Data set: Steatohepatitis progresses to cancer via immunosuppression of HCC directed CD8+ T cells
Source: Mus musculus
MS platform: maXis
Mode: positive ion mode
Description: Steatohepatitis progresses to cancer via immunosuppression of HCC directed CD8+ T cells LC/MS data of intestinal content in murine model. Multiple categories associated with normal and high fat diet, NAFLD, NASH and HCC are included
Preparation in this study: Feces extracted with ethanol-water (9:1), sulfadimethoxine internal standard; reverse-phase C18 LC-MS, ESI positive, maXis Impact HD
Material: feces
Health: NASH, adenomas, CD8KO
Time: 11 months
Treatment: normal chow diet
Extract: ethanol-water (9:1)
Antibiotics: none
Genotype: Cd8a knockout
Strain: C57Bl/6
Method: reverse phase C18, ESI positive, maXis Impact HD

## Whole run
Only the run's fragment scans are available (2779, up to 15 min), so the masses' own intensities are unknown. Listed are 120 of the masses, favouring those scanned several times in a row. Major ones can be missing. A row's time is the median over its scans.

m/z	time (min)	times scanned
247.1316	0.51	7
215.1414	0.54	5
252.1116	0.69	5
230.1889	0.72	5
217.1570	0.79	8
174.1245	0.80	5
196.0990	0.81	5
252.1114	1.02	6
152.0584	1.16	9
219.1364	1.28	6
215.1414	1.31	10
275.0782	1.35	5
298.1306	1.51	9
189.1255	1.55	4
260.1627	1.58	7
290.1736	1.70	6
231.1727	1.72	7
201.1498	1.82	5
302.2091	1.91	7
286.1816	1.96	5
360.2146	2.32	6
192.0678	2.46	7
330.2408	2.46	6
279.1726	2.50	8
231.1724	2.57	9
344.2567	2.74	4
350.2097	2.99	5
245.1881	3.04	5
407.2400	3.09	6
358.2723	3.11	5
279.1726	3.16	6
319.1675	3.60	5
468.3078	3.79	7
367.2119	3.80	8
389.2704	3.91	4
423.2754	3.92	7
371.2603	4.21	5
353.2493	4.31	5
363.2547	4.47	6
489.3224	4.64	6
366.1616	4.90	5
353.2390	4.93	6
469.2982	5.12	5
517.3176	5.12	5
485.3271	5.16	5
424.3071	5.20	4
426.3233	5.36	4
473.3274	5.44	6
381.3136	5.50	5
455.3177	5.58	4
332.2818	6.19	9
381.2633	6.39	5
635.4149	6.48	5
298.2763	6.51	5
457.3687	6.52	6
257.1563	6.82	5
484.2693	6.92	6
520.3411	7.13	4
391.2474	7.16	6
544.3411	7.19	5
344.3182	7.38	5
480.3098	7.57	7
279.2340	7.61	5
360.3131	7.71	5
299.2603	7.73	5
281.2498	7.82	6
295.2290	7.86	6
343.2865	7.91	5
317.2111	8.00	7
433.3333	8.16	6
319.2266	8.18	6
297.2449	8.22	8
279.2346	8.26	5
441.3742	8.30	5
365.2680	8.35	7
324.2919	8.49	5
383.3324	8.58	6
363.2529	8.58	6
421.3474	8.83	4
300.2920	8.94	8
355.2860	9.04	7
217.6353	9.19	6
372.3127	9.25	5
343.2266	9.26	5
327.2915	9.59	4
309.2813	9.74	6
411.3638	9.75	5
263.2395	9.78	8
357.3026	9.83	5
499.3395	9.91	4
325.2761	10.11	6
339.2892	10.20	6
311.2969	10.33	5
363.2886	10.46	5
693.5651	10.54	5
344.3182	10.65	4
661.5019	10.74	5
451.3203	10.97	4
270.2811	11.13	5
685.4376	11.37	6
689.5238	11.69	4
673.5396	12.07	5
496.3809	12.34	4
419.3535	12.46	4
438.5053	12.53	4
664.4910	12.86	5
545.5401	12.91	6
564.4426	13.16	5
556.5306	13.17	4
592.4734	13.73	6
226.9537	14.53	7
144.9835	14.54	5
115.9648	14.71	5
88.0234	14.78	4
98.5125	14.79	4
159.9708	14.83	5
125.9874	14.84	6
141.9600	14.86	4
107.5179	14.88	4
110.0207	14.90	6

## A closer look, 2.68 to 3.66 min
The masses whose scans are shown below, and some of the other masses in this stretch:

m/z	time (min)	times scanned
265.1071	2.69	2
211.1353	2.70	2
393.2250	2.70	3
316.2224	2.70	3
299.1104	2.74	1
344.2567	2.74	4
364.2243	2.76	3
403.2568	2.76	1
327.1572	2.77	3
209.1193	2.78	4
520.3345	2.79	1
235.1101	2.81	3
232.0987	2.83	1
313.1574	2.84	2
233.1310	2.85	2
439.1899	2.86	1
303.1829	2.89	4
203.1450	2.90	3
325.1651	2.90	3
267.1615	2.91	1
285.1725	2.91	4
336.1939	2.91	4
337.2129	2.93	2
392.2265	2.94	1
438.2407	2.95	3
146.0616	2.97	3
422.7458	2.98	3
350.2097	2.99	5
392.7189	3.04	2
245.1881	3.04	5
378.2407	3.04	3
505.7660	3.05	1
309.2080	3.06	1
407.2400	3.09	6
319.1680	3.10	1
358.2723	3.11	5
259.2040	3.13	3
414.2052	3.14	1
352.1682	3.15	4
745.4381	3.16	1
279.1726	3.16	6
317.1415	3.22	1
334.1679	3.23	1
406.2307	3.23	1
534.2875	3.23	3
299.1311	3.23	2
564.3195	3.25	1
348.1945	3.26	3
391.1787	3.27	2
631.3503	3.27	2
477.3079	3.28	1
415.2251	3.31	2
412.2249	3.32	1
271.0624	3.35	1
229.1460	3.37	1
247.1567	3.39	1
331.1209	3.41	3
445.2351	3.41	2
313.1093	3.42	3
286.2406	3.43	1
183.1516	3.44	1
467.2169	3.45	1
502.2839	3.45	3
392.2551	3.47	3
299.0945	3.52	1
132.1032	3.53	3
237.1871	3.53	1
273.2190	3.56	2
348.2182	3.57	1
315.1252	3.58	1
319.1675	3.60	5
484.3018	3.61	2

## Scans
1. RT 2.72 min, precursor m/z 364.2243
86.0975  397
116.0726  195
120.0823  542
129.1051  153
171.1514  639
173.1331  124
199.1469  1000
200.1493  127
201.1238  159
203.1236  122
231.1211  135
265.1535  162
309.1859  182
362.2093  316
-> C19H30N3O4+; most likely C19H29N3O4 as [M+H]+. No structure assigned.

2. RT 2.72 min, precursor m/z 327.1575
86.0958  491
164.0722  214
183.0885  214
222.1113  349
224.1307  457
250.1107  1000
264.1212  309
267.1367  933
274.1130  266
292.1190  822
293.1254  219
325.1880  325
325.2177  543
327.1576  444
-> The ion is C15H23N2O6+. A better scan would help confirm this.
Annotated peaks: 327.1576 precursor | 292.1190 C15H18NO5+ | 267.1367 C13H19N2O4+ | 250.1107 C13H16NO4+ | 224.1307 C12H18NO3+ | 183.0885 C6H15O6+ | 164.0722 C9H10NO2+ | 86.0958 C5H12N+

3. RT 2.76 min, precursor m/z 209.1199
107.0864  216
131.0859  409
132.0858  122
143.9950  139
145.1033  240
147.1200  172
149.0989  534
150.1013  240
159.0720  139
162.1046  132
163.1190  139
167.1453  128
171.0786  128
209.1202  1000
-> Losses from the precursor: C2H4O2 to 149.0989, CH2O2 + H2O to 145.1033. Small ions: 107.0864 C8H11+.

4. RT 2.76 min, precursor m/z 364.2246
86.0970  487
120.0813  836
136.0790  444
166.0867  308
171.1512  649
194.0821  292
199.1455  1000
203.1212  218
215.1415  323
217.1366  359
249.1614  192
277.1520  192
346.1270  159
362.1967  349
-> [M+H]+ of C19H29N3O4; a weak lead is Phe-Val-Val, CC(C)C(NC(=O)C(NC(=O)C(N)Cc1ccccc1)C(C)C)C(=O)O or something close to it. A better scan would help confirm this.
Annotated peaks: 249.1614 C14H21N2O2+ | 215.1415 C10H19N2O3+ | 199.1455 C10H19N2O2+ | 194.0821 C10H12NO3+ | 171.1512 C9H19N2O+ | 166.0867 C9H12NO2+ | 120.0813 C8H10N+ | 86.0970 C5H12N+
Candidates for C19H29N3O4 [M+H]+, with the chance of each: Phe-Val-Val, CC(C)C(NC(=O)C(NC(=O)C(N)Cc1ccccc1)C(C)C)C(=O)O (20%) | other (80%)

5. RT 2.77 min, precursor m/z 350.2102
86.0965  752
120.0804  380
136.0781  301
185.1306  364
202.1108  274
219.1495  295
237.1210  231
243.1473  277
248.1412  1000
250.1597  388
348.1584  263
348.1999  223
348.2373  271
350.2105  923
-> C18H28N3O4+; most likely C18H27N3O4 as [M+H]+. No structure assigned. A better scan would help confirm this.
Annotated peaks: 350.2105 precursor | 248.1412 C13H18N3O2+ | 219.1495 C13H19N2O+ | 185.1306 C9H17N2O2+ | 120.0804 C8H10N+ | 86.0965 C5H12N+
Candidates for C18H27N3O4 [M+H]+, with the chance of each: Leu-Ala-Phe, CC(C)CC(N)C(=O)NC(C)C(=O)NC(Cc1ccccc1)C(=O)O (11%) | Ala-Leu-Phe, CC(C)CC(NC(=O)C(C)N)C(=O)NC(Cc1ccccc1)C(=O)O (8%) | Ala-Ile-Phe, CCC(C)C(NC(=O)C(C)N)C(=O)NC(Cc1ccccc1)C(=O)O (8%) | Ile-Ala-Phe, CCC(C)C(N)C(=O)NC(C)C(=O)NC(Cc1ccccc1)C(=O)O (7%) | other (66%)

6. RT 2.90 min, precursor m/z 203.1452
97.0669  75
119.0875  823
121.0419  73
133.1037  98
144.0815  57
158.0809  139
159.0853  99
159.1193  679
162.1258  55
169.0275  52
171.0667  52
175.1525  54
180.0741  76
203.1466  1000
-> No annotation.

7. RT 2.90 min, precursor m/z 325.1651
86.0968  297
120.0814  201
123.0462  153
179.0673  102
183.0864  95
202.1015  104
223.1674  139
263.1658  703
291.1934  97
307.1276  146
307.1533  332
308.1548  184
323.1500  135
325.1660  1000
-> Losses from the precursor: H2O to 307.1533. Formula candidates: C11H26N4O5P+ 0.52. The first would be C11H25N4O5P as [M+H]+. Assuming C11H26N4O5P+: assigned ions: 307.1533 C11H24N4O4P+, 120.0814 C8H10N+, 86.0968 C5H12N+.

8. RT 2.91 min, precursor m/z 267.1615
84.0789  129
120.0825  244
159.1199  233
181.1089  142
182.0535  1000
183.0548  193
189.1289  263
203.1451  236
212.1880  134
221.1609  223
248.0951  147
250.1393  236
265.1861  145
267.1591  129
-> Losses from the precursor: CH2O2 + H2O to 203.1451. Small ions: 120.0825 C8H10N+.

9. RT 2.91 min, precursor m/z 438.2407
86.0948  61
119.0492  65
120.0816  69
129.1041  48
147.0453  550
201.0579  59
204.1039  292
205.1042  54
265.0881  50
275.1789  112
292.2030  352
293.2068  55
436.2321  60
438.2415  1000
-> [M+H]+ of C25H31N3O4; best candidate, uncertain: Dicoumaroyl Spermidine, O=C(C=Cc1ccc(O)cc1)NCCCCNCCCNC(=O)C=Cc1ccc(O)cc1.
Annotated peaks: 438.2415 precursor | 292.2030 C16H26N3O2+ | 265.0881 C17H13O3+ | 204.1039 C12H14NO2+ | 147.0453 C9H7O2+ | 129.1041 C6H13N2O+ | 120.0816 C8H10N+ | 119.0492 C8H7O+
Candidates for C25H31N3O4 [M+H]+, with the chance of each: Dicoumaroyl Spermidine, O=C(C=Cc1ccc(O)cc1)NCCCCNCCCNC(=O)C=Cc1ccc(O)cc1 (57%) | O=C1CC(c2ccc(O)cc2)NCCCN(C(=O)C=Cc2ccc(O)cc2)CCCCN1 (14%) | other (29%)

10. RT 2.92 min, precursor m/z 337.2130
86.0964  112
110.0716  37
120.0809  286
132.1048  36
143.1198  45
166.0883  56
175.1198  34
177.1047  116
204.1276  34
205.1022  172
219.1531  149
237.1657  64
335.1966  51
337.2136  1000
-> Small ions: 143.1198 C7H15N2O+, 86.0964 C5H12N+.

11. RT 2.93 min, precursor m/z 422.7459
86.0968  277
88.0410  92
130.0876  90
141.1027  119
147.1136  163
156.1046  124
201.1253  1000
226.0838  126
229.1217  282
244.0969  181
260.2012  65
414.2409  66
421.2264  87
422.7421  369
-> Small ions: 88.0410 C3H6NO2+, 86.0968 C5H12N+.

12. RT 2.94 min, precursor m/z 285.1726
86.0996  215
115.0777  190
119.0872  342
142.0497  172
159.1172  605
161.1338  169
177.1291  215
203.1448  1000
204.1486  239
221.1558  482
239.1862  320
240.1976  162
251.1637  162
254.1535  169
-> Ion formula probably C15H25O5+. A better scan would help confirm this.

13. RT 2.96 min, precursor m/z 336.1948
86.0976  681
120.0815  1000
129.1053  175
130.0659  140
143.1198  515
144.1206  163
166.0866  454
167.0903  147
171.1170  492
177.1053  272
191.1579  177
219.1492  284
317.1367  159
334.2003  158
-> Ion formula probably C17H26N3O4+.
Annotated peaks: 219.1492 C13H19N2O+ | 171.1170 C13H15+ | 166.0866 C9H12NO2+ | 143.1198 C7H15N2O+ | 130.0659 C9H8N+ | 120.0815 C8H10N+ | 86.0976 C5H12N+
Candidates for C17H25N3O4 [M+H]+, with the chance of each: Gly-Leu-Phe, CC(C)CC(NC(=O)CN)C(=O)NC(Cc1ccccc1)C(=O)O (21%) | Leu-Gly-Phe, CC(C)CC(N)C(=O)NCC(=O)NC(Cc1ccccc1)C(=O)O (17%) | other (62%)

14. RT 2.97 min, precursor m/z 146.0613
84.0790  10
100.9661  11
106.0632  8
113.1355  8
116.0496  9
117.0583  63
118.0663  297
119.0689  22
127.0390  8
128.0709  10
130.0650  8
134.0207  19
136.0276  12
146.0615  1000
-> The ion is C9H8NO+. A better scan would help confirm this.
Annotated peaks: 146.0615 precursor | 118.0663 C8H8N+

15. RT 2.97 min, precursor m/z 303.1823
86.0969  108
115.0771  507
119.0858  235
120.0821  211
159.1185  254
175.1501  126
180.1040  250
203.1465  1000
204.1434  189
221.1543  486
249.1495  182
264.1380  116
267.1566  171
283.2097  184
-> Losses from the precursor: 3 H2O to 249.1495. Small ions: 120.0821 C8H10N+, 119.0858 C9H11+, 115.0771 C6H11O2+, 86.0969 C5H12N+.

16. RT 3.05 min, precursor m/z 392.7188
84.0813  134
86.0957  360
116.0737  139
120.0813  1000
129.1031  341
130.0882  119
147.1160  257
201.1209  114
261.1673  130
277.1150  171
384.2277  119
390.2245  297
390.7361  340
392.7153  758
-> Small ions: 130.0882 C6H12NO2+, 120.0813 C8H10N+, 86.0957 C5H12N+, 84.0813 C5H10N+.

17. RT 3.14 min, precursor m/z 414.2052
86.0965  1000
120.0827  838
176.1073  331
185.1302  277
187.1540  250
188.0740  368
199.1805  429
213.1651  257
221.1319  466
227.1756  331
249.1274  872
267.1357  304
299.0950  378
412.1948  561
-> Small ions: 120.0827 C8H10N+, 86.0965 C5H12N+.

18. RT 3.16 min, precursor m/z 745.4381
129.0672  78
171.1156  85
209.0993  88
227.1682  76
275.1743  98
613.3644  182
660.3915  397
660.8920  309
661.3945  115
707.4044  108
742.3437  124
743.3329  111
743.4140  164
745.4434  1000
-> Unassigned.

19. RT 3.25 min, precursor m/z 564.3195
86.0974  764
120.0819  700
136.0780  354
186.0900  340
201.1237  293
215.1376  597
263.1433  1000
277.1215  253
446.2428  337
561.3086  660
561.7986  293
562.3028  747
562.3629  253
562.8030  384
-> Small ions: 120.0819 C8H10N+, 86.0974 C5H12N+.

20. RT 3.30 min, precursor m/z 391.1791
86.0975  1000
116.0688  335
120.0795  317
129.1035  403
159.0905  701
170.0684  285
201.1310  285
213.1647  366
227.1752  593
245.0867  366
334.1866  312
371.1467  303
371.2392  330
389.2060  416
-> Ion formula probably C22H23N4O3+. A better scan would help confirm this.

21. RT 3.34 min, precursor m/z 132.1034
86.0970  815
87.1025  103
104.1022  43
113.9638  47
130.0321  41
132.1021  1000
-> [M+H]+ of C6H13NO2; a weak lead is Leucine, CC(C)CC(N)C(=O)O or something close to it. Likely class: Carboxylic acids and derivatives.
Annotated peaks: 132.1021 precursor | 86.0970 C5H12N+

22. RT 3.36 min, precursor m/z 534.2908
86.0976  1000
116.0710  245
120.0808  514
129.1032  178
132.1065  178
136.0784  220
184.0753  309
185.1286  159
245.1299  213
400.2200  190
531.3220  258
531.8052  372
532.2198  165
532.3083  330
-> Small ions: 116.0710 C5H10NO2+, 86.0976 C5H12N+.

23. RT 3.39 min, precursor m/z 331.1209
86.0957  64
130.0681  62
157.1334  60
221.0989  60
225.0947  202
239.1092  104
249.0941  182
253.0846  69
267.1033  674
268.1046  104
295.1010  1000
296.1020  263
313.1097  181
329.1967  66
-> Ion formula probably C18H19O6+. A better scan would help confirm this.

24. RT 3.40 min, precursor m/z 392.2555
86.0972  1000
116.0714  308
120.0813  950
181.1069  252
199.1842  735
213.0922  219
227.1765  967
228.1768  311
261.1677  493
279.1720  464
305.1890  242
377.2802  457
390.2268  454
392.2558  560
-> Ion formula probably C21H34N3O4+.
Annotated peaks: 392.2558 precursor | 305.1890 C17H25N2O3+ | 279.1720 C15H23N2O3+ | 228.1768 C16H22N+ | 227.1765 C12H23N2O2+ | 213.0922 C14H13O2+ | 120.0813 C8H10N+ | 116.0714 C5H10NO2+ | 86.0972 C5H12N+
Candidates for C21H33N3O4 [M+H]+, with the chance of each: Leu-Leu-Phe, CC(C)CC(N)C(=O)NC(CC(C)C)C(=O)NC(Cc1ccccc1)C(=O)O (14%) | Leu-Ile-Phe, CCC(C)C(NC(=O)C(N)CC(C)C)C(=O)NC(Cc1ccccc1)C(=O)O (5%) | Ile-Leu-Phe, CCC(C)C(N)C(=O)NC(CC(C)C)C(=O)NC(Cc1ccccc1)C(=O)O (5%) | Leu-Phe-Leu, CC(C)CC(N)C(=O)NC(Cc1ccccc1)C(=O)NC(CC(C)C)C(=O)O (5%) | Ile-Ile-Phe, CCC(C)C(N)C(=O)NC(C(=O)NC(Cc1ccccc1)C(=O)O)C(C)CC (4%) | other (67%)

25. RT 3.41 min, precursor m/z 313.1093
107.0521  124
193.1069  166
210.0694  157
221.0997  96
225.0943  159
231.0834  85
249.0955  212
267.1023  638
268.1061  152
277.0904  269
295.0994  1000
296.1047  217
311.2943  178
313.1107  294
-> The ion is C18H17O5+. A better scan would help confirm this.
Annotated peaks: 313.1107 precursor | 295.0994 C18H15O4+ | 267.1023 C17H15O3+ | 231.0834 C17H11O+

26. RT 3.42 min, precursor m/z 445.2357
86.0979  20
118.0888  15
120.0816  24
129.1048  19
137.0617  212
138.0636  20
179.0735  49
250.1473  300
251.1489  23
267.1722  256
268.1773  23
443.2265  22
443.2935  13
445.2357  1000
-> [M+H]+ of C24H32N2O6; best candidate, uncertain: JBIR-94, COc1cc(CCC(=O)NCCCCNC(=O)CCc2ccc(O)c(OC)c2)ccc1O. Likely class: Phenols.
Annotated peaks: 445.2357 precursor | 267.1722 C14H23N2O3+ | 137.0617 C8H9O2+ | 120.0816 C8H10N+ | 86.0979 C5H12N+
Candidates for C24H32N2O6 [M+H]+, with the chance of each: JBIR-94, COc1cc(CCC(=O)NCCCCNC(=O)CCc2ccc(O)c(OC)c2)ccc1O (64%) | other (36%)

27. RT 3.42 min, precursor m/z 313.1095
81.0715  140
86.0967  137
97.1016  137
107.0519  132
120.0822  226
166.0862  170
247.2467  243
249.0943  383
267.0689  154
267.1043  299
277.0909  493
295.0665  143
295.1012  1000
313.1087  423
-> Losses from the precursor: H2O to 295.1012, CH2O2 to 267.1043, C2H6O to 267.0689, CH2O2 + H2O to 249.0943. Small ions: 120.0822 C8H10N+, 97.1016 C7H13+, 86.0967 C5H12N+, 81.0715 C6H9+.

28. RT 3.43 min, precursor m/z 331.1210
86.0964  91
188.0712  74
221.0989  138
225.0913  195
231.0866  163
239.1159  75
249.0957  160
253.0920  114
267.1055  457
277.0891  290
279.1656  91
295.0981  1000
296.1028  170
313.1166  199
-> Ion formula probably C18H19O6+. A better scan would help confirm this.
Annotated peaks: 295.0981 C18H15O4+ | 277.0891 C18H13O3+ | 231.0866 C10H15O6+ | 225.0913 C15H13O2+ | 221.0989 C16H13O+

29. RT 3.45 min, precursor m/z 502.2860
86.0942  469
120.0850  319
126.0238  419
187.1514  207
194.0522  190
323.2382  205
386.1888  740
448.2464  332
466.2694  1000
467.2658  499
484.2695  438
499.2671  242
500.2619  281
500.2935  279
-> Ion formula probably C25H44NO7S+.

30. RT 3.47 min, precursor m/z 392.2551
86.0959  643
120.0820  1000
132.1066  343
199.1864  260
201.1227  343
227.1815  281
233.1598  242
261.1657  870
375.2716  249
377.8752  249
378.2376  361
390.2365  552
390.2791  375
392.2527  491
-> Ion formula probably C21H34N3O4+.

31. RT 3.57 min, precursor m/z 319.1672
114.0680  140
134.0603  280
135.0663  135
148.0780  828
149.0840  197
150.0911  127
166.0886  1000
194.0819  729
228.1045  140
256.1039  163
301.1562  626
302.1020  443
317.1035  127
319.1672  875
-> C17H23N2O4+; most likely C17H22N2O4 as [M+H]+. No structure assigned.

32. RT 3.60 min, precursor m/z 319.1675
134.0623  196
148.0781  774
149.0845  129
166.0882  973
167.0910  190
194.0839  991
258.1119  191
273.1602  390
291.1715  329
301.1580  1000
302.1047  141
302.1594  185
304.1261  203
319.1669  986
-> C17H23N2O4+; most likely C17H22N2O4 as [M+H]+. No structure assigned. A better scan would help confirm this.
Annotated peaks: 319.1669 precursor | 301.1580 C17H21N2O3+ | 291.1715 C16H23N2O3+ | 273.1602 C16H21N2O2+ | 258.1119 C15H16NO3+ | 166.0882 C9H12NO2+
Candidates for C17H22N2O4 [M+H]+, with the chance of each: CCc1c(Cc2[nH]c(C(=O)O)c(C)c2CC)[nH]c(C(=O)O)c1C (11%) | other (89%)

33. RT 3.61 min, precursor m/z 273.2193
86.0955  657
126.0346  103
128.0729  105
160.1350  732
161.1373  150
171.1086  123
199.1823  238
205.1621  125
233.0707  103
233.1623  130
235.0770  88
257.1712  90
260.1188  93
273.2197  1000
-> Ion formula probably C14H29N2O3+. A better scan would help confirm this.

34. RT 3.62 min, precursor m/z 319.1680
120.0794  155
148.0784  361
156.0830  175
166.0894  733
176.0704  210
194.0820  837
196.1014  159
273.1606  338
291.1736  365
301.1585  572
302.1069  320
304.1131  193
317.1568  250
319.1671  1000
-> Ion formula probably C17H23N2O4+. A better scan would help confirm this.

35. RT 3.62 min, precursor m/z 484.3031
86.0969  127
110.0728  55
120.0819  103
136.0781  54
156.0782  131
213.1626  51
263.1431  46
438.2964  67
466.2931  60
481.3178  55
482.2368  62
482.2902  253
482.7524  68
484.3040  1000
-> Losses from the precursor: H2O to 466.2931, CH2O2 to 438.2964. Small ions: 120.0819 C8H10N+, 86.0969 C5H12N+. Formula candidates: C24H42N3O7+ 0.48.

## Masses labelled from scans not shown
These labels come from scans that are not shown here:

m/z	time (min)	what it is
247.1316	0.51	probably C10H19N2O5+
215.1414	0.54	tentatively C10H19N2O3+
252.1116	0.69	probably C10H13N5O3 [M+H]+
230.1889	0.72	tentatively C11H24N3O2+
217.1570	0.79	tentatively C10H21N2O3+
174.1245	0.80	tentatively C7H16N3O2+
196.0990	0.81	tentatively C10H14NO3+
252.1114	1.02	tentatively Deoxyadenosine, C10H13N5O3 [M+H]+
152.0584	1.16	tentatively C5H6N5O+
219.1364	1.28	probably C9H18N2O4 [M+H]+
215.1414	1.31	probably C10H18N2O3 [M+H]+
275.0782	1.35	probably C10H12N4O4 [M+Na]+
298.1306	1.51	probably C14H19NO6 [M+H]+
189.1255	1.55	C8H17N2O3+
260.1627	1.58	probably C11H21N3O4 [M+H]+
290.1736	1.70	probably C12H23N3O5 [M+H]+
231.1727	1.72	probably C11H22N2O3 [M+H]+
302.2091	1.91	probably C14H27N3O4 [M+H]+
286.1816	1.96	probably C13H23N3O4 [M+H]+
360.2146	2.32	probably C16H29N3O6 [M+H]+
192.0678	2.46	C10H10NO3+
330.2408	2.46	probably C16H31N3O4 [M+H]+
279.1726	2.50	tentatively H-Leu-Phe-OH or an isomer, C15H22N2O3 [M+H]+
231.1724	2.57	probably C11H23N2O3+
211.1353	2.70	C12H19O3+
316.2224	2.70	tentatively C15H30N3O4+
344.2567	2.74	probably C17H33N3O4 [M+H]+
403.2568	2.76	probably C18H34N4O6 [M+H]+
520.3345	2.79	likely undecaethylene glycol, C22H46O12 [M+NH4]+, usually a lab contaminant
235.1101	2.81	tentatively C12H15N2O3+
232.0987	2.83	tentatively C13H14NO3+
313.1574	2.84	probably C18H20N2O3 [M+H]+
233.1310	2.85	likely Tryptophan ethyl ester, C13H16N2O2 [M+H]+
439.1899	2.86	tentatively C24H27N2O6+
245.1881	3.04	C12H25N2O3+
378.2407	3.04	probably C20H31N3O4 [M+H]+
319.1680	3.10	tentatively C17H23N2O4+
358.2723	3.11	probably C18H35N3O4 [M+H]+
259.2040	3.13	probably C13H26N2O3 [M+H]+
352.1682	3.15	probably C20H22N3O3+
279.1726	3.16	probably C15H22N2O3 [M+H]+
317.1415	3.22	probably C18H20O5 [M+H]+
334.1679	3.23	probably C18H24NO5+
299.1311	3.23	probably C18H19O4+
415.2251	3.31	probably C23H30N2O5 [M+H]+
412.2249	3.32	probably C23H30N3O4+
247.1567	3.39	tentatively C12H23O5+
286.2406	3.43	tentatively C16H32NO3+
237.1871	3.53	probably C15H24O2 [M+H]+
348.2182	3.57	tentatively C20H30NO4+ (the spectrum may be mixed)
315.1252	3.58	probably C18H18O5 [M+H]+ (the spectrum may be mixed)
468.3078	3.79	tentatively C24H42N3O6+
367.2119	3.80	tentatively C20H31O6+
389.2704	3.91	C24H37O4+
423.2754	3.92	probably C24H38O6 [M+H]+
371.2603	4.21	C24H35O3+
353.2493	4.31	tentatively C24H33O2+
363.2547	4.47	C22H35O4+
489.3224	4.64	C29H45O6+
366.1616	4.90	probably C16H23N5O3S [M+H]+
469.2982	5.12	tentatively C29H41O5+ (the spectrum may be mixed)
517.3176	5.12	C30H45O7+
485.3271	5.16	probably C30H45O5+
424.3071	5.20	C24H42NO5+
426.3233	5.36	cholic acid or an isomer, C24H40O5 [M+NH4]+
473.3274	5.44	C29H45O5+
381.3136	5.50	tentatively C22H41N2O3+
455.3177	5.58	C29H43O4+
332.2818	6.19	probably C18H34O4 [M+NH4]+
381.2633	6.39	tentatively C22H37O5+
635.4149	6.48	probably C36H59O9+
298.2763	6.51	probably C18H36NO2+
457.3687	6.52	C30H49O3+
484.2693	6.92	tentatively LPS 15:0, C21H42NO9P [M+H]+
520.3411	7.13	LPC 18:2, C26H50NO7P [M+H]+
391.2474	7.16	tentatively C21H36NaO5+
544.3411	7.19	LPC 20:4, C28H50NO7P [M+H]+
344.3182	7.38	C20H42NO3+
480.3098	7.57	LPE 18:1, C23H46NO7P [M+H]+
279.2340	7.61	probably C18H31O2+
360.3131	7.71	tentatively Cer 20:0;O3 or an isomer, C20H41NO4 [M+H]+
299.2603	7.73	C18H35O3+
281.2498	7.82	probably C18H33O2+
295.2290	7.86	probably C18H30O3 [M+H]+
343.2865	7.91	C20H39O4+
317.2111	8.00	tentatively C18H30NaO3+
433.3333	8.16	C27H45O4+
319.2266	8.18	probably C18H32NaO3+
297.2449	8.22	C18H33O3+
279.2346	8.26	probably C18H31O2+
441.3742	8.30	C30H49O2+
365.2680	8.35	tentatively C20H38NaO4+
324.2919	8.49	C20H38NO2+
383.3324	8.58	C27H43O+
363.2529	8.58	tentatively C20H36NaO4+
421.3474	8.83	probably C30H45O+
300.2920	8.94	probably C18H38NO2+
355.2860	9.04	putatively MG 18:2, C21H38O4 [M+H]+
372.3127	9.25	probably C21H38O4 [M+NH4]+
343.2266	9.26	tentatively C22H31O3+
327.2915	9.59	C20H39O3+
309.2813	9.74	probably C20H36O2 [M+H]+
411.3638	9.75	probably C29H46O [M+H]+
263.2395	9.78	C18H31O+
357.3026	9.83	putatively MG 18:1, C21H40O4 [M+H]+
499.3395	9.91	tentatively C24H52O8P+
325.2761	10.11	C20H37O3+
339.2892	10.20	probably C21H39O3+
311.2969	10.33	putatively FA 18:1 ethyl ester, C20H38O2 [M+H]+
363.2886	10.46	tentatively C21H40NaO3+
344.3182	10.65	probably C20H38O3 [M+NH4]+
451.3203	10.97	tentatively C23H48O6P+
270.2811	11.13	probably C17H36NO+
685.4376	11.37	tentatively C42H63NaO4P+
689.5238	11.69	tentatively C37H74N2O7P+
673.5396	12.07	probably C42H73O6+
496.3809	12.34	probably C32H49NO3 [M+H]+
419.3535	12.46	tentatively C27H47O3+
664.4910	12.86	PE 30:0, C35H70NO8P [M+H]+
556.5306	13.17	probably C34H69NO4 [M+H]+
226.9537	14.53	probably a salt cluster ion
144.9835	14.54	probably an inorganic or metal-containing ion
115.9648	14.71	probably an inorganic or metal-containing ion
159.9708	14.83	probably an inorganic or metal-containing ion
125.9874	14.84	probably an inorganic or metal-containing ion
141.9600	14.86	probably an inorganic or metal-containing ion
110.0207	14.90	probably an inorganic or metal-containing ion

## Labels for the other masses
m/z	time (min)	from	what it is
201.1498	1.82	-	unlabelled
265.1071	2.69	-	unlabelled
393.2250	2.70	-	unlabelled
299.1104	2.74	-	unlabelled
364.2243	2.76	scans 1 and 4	tentatively Phe-Val-Val or an isomer, C19H29N3O4 [M+H]+
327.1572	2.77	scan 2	probably C15H23N2O6+
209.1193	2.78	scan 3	unlabelled
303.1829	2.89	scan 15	unlabelled
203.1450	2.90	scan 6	unlabelled
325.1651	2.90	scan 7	unlabelled
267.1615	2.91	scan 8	unlabelled
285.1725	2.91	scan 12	tentatively C15H25O5+
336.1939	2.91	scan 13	tentatively C17H26N3O4+
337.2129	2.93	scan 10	unlabelled
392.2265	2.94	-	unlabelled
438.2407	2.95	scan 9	tentatively Dicoumaroyl Spermidine, C25H31N3O4 [M+H]+
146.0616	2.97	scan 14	probably C9H8NO+
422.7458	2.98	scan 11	unlabelled
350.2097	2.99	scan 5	probably C18H27N3O4 [M+H]+
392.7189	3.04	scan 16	unlabelled
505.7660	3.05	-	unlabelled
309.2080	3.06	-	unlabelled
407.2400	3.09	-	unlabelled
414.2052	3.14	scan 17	unlabelled
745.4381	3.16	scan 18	unlabelled
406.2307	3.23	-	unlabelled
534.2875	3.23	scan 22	unlabelled
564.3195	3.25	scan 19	unlabelled
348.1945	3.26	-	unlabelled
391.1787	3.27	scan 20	tentatively C22H23N4O3+
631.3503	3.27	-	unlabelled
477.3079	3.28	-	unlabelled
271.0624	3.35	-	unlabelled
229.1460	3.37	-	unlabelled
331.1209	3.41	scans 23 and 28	tentatively C18H19O6+
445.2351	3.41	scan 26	tentatively JBIR-94, C24H32N2O6 [M+H]+
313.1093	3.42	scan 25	probably C18H17O5+
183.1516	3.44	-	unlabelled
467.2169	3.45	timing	probably [M+Na]+ of the molecule that gives 445.2351 (tentatively JBIR-94)
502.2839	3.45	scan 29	tentatively C25H44NO7S+
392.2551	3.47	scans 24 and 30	tentatively C21H34N3O4+
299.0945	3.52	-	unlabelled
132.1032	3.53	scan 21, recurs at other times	tentatively Leucine or an isomer, C6H13NO2 [M+H]+ (perhaps background, or a peak's tail)
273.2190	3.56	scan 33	tentatively C14H29N2O3+
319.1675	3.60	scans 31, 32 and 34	probably C17H22N2O4 [M+H]+
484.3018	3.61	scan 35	unlabelled
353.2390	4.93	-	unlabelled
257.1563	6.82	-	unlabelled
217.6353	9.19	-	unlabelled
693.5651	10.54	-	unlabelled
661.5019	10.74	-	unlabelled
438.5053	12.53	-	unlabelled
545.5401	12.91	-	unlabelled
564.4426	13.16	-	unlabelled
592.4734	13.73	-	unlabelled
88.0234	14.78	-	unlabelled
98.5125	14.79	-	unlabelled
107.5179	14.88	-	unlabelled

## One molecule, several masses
- At 3.41 min, 2 masses probably come from one molecule, tentatively JBIR-94 (C24H32N2O6): 445.2351 [M+H]+ and 467.2169 [M+Na]+.